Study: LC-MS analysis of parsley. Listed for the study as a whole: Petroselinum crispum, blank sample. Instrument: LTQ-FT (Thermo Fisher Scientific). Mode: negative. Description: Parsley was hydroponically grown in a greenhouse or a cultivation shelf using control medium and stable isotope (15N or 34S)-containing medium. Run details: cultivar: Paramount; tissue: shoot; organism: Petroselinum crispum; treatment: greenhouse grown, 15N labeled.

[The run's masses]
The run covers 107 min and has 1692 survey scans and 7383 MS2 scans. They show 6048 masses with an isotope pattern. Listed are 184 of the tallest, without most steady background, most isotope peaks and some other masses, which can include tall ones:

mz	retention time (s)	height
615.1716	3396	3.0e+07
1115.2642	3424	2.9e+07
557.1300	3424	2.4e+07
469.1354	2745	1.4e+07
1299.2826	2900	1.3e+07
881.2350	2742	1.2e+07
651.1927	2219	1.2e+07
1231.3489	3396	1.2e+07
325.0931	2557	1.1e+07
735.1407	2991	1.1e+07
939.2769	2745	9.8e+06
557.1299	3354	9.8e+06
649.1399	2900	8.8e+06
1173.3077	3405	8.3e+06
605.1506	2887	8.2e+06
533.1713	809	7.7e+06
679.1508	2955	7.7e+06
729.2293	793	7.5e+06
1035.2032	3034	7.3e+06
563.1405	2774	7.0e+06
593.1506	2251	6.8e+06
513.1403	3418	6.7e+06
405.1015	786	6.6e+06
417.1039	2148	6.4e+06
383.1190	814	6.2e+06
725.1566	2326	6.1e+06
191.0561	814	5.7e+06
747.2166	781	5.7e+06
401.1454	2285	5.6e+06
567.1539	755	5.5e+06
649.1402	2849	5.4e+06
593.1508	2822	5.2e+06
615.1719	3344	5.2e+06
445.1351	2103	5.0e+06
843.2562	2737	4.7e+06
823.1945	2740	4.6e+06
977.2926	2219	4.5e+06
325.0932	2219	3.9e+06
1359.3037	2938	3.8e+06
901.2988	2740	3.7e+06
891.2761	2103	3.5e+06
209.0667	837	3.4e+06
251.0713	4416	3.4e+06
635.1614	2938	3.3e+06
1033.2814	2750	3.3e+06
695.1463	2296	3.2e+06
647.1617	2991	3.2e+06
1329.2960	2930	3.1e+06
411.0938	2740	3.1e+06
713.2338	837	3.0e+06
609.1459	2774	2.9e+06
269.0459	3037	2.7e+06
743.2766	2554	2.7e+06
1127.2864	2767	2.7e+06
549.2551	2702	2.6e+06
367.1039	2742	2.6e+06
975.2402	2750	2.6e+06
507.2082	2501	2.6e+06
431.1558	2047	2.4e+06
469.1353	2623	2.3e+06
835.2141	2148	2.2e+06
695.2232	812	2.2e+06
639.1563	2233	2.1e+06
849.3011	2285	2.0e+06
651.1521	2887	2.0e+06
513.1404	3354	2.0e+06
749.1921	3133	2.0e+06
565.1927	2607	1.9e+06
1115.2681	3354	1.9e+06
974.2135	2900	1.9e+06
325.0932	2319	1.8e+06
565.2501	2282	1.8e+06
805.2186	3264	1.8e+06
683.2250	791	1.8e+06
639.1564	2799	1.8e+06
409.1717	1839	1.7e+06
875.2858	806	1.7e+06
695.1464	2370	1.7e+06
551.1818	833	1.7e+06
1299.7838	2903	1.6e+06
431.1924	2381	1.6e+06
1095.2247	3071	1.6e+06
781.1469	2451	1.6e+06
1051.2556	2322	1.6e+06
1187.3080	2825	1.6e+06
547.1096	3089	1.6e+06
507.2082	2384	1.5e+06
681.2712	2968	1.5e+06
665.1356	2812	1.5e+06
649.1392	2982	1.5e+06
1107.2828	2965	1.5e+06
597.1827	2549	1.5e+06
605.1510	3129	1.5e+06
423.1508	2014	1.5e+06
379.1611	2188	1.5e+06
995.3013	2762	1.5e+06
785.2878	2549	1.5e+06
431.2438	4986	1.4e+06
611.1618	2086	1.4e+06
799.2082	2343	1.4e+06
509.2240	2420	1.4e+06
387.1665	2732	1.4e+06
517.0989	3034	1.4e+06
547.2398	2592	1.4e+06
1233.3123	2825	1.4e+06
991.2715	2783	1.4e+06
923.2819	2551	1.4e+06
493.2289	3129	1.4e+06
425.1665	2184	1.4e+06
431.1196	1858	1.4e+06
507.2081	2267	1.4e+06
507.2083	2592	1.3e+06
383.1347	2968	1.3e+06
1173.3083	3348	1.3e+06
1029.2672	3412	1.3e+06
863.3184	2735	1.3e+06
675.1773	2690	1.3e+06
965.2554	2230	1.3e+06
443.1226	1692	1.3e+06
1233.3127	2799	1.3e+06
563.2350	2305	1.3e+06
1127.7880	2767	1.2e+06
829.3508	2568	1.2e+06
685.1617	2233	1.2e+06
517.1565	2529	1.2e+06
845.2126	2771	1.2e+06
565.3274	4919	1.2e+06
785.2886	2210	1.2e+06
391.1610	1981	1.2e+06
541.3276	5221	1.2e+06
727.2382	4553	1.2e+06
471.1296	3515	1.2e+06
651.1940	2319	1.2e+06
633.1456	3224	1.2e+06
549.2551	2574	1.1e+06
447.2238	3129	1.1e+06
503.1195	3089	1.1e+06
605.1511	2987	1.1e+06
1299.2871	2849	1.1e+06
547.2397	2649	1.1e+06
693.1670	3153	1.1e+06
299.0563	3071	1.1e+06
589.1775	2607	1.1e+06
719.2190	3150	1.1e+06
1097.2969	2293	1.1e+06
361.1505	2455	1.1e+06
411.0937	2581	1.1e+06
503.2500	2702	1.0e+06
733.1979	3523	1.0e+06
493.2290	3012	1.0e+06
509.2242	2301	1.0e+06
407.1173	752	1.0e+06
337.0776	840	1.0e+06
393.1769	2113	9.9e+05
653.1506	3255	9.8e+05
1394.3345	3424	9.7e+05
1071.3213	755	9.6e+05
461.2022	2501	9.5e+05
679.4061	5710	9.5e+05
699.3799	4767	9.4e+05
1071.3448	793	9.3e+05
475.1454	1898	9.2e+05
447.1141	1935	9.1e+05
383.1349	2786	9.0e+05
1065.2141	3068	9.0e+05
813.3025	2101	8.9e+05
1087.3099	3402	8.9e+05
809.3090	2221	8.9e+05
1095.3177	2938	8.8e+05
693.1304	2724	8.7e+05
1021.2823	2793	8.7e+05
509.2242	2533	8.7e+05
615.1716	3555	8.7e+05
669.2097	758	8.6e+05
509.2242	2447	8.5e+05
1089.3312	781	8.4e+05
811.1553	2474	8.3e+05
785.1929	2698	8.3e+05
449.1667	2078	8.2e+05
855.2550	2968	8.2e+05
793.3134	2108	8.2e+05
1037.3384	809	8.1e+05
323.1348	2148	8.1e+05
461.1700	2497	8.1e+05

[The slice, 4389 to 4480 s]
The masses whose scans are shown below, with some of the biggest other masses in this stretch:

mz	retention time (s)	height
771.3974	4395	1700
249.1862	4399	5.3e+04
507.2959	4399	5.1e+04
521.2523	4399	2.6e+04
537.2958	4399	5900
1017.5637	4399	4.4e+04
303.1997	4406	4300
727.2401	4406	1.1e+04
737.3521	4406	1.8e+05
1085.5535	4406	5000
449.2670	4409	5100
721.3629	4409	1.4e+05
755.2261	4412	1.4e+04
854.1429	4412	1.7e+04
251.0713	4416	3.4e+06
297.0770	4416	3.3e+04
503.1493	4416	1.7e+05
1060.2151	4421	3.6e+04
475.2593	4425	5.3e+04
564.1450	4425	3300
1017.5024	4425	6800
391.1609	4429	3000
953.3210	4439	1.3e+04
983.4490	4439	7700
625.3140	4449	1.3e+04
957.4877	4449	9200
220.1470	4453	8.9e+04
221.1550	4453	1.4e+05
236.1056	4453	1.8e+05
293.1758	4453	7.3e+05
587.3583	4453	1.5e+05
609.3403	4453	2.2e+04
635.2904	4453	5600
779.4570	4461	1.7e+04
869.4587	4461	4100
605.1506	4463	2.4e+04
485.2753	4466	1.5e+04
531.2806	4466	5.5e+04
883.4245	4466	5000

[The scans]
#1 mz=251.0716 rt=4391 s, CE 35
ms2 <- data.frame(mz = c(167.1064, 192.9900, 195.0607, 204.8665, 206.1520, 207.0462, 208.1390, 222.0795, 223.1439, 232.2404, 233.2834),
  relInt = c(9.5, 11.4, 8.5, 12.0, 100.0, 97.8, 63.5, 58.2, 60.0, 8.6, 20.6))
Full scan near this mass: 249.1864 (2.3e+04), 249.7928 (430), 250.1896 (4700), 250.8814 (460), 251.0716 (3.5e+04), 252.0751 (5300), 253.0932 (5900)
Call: Ion formula probably C16H11O3-. A better scan would help confirm this.

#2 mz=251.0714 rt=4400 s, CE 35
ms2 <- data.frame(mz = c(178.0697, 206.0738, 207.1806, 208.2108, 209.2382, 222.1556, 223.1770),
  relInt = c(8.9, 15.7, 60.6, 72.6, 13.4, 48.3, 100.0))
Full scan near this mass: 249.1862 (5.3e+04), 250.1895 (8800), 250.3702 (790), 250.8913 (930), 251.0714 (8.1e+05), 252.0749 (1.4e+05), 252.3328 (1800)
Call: Ion formula probably C16H11O3-.

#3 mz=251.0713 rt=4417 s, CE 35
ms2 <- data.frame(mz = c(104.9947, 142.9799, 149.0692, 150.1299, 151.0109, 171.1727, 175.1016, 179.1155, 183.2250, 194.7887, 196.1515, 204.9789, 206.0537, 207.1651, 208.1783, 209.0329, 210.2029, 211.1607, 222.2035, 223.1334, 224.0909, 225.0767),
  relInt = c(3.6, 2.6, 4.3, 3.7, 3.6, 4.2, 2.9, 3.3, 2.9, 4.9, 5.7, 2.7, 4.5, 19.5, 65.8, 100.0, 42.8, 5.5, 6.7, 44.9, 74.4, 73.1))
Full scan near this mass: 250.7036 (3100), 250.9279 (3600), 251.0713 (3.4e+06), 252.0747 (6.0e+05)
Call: Ion formula probably C16H11O3-. A better scan would help confirm this. Some main peaks are unassigned, so the spectrum may be mixed.

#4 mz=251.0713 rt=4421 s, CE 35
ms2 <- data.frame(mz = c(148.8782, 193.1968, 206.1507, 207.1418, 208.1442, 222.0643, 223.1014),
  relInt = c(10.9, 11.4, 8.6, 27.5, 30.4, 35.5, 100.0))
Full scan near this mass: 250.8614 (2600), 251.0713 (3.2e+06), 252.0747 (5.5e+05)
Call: Ion formula probably C16H11O3-. A better scan would help confirm this.

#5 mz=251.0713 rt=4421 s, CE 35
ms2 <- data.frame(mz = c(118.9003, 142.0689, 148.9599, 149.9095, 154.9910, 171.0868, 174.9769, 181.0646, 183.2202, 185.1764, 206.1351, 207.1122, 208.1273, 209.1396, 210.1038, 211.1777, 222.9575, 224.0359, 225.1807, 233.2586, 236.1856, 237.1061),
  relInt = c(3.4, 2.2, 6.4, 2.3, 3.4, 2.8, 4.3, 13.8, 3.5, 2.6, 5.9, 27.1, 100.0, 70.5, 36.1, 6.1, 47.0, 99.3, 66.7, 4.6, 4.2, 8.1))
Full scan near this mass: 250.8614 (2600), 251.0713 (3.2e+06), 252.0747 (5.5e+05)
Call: Ion formula probably C16H11O3-. A better scan would help confirm this. Some main peaks are unassigned, so the spectrum may be mixed.

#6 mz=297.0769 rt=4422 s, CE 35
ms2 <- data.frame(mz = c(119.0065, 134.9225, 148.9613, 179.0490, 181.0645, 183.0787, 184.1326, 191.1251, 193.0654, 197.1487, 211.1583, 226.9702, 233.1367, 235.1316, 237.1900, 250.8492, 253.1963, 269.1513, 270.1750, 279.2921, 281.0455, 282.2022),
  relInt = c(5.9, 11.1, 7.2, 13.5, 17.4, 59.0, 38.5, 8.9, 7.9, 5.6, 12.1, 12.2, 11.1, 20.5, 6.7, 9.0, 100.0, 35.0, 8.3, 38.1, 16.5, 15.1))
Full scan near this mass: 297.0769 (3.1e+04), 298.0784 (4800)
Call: This mass peaks at the same time as that of scan 1, and together they fit one molecule, C16H12O3, as [M-H]- there and [M+HCOO]- here. The ion is then C17H13O5-.

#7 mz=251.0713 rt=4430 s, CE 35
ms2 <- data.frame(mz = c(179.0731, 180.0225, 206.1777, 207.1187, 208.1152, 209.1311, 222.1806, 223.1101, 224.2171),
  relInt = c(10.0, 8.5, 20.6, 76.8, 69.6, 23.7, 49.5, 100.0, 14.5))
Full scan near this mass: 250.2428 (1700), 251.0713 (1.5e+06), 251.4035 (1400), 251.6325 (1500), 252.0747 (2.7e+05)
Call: Ion formula probably C16H11O3-.

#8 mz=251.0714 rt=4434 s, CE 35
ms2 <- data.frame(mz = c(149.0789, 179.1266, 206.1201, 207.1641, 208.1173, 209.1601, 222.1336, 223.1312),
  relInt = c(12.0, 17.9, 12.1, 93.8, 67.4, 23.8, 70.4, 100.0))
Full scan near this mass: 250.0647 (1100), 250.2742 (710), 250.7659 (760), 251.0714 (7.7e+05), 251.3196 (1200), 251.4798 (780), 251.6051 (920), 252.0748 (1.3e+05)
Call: Ion formula probably C16H11O3-. A better scan would help confirm this.

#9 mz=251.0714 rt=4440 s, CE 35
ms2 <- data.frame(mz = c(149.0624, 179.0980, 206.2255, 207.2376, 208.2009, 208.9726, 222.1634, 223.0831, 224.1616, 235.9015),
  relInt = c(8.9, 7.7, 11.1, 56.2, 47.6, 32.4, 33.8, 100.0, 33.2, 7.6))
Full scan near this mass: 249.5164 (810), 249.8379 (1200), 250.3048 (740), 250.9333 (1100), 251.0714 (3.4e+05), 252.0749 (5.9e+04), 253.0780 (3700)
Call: Ion formula probably C16H11O3-. A better scan would help confirm this.

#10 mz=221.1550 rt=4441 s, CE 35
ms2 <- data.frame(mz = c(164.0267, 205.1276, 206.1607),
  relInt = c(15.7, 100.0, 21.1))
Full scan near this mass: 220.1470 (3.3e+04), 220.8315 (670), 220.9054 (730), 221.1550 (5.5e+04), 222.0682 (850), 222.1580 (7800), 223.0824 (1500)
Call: Ion formula probably C14H21O2-. A better scan would help confirm this. Some main peaks are unassigned, so the spectrum may be mixed.

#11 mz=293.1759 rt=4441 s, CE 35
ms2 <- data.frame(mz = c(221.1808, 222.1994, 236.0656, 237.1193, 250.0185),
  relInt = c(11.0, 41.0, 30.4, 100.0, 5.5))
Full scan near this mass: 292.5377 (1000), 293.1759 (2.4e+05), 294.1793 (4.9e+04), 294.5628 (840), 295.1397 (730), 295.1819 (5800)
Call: Ion formula C17H25O4-; adduct and structure open. Some main peaks are unassigned, so the spectrum may be mixed.

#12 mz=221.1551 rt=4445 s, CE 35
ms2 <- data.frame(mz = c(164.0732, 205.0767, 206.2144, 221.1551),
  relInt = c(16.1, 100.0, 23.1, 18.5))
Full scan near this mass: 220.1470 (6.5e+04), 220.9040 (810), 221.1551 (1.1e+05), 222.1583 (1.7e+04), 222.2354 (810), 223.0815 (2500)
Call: Ion formula probably C14H21O2-. A better scan would help confirm this. Some main peaks are unassigned, so the spectrum may be mixed.

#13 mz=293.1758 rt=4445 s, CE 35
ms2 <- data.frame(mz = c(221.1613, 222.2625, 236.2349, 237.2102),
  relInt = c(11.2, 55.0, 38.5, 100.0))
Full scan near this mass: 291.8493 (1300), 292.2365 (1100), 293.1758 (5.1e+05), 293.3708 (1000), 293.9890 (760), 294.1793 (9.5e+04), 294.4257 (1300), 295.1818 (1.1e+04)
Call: Ion formula probably C17H25O4-. Some main peaks are unassigned, so the spectrum may be mixed.

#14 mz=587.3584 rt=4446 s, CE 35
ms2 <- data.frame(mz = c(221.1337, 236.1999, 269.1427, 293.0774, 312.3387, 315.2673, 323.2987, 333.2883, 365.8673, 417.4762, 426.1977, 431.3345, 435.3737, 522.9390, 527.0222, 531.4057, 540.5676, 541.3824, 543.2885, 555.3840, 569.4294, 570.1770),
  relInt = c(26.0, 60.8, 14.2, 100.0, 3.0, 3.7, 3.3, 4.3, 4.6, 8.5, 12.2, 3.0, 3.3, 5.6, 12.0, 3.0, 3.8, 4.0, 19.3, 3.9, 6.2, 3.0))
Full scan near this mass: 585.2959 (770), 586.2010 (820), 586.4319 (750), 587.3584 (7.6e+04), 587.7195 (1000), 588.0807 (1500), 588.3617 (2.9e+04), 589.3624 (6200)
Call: Ion formula probably C34H51O8-. A better scan would help confirm this. Some main peaks are unassigned, so the spectrum may be mixed.

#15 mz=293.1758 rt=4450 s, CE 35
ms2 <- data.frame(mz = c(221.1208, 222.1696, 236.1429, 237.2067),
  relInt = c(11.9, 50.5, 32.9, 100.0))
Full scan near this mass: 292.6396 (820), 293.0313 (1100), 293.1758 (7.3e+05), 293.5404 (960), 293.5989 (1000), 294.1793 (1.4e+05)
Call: Ion formula probably C17H25O4-. Some main peaks are unassigned, so the spectrum may be mixed.

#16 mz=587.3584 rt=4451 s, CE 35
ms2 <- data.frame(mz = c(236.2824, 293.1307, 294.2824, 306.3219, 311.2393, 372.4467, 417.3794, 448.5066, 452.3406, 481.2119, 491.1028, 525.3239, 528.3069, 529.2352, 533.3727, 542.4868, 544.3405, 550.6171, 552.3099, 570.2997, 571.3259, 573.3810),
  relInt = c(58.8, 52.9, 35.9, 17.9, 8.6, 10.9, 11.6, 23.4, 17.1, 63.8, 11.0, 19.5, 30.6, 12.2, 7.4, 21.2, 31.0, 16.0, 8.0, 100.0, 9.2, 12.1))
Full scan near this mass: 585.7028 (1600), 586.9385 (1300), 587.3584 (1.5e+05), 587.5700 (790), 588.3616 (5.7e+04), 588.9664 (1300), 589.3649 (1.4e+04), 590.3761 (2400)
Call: Ion formula probably C34H51O8-. Some main peaks are unassigned, so the spectrum may be mixed.

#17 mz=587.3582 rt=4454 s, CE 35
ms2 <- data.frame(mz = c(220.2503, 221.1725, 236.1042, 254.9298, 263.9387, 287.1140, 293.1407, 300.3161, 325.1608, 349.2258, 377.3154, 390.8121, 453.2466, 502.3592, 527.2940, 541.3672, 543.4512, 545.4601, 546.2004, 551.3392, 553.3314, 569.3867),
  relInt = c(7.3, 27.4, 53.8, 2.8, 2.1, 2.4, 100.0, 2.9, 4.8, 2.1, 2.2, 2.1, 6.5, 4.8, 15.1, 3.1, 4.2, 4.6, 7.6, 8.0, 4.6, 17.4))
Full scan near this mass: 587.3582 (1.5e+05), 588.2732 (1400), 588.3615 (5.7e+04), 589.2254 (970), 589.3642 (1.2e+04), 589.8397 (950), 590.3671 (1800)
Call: Ion formula probably C34H51O8-.

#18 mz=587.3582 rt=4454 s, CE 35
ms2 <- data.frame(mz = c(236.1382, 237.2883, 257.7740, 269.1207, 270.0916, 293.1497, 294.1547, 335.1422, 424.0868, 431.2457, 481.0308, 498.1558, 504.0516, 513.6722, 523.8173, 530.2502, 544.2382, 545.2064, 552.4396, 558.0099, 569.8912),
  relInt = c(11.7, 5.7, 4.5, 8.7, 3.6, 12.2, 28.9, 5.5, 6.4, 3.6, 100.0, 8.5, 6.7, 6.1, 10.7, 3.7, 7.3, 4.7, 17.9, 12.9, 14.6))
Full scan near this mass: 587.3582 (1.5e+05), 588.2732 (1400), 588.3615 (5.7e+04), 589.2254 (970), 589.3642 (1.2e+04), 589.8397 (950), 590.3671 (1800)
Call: Ion formula probably C34H51O8-. A better scan would help confirm this. Some main peaks are unassigned, so the spectrum may be mixed.

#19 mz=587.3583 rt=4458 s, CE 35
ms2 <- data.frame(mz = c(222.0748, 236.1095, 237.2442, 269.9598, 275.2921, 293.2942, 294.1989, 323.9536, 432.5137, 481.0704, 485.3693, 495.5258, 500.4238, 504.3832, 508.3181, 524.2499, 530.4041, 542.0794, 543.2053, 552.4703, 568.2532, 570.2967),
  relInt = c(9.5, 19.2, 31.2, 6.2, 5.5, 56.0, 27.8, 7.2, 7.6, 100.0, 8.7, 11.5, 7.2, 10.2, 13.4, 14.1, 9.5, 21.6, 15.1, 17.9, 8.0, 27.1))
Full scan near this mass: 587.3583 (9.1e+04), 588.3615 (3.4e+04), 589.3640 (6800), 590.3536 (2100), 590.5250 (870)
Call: Ion formula probably C34H51O8-. Some main peaks are unassigned, so the spectrum may be mixed.

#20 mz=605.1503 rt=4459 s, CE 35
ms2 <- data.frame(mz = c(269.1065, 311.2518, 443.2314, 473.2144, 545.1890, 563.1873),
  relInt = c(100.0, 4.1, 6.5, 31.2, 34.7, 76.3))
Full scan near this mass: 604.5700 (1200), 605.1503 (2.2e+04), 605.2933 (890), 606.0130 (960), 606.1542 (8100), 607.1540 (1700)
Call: Ion formula probably C28H29O15-. A better scan would help confirm this. Some main peaks are unassigned, so the spectrum may be mixed.

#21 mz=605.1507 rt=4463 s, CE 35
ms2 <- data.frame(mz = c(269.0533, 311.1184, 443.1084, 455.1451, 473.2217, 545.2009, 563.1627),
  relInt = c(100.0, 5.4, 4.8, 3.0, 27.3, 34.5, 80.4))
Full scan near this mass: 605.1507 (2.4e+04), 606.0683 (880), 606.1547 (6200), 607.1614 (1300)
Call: Ion formula probably C28H29O15-. A better scan would help confirm this. Some main peaks are unassigned, so the spectrum may be mixed.

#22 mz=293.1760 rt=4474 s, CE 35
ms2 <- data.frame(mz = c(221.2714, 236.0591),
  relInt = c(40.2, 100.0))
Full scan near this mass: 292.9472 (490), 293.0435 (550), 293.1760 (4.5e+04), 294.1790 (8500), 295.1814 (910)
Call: Ion formula probably C17H25O4-. Some main peaks are unassigned, so the spectrum may be mixed.

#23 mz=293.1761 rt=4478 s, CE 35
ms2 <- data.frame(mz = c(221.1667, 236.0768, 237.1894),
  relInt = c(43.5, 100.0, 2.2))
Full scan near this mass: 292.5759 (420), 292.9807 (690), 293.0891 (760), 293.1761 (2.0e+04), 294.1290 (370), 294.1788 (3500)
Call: Ion formula C17H25O4-; adduct and structure open. A better scan would help confirm this. Some main peaks are unassigned, so the spectrum may be mixed.

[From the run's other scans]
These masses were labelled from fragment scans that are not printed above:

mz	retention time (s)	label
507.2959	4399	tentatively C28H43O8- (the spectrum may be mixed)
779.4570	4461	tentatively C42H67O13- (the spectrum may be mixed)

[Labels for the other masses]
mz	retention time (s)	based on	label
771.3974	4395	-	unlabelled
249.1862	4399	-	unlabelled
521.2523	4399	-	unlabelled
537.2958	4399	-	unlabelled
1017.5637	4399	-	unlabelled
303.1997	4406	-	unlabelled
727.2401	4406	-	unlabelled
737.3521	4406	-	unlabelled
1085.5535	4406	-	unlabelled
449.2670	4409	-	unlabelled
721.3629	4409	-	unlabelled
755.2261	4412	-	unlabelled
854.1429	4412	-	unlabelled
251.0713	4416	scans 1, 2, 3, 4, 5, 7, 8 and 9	tentatively C16H11O3-, which with 297.0770 and 503.1493 fits [M-H]- of C16H12O3
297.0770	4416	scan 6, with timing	probably [M+HCOO]- of the molecule that gives 251.0713 (tentatively C16H12O3)
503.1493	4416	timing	probably [2M-H]- of the molecule that gives 251.0713 (tentatively C16H12O3)
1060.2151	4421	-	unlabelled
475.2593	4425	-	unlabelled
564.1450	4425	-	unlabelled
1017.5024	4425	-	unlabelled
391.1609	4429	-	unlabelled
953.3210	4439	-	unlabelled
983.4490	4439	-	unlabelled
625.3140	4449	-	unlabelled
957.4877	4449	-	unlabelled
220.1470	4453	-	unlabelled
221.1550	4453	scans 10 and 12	tentatively C14H21O2- (the spectrum may be mixed)
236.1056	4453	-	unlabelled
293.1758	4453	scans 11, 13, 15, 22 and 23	probably C17H25O4- (the spectrum may be mixed)
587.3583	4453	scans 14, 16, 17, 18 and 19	tentatively C34H51O8- (the spectrum may be mixed)
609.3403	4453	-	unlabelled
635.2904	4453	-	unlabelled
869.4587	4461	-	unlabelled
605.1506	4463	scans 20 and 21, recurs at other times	tentatively C28H29O15- (the spectrum may be mixed) (perhaps background, or a peak's tail)
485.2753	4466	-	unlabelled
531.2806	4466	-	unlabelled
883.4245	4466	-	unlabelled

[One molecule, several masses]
- At 4416 s, 3 masses probably come from one molecule, C16H12O3: 251.0713 [M-H]-, 297.0770 [M+HCOO]- and 503.1493 [2M-H]-.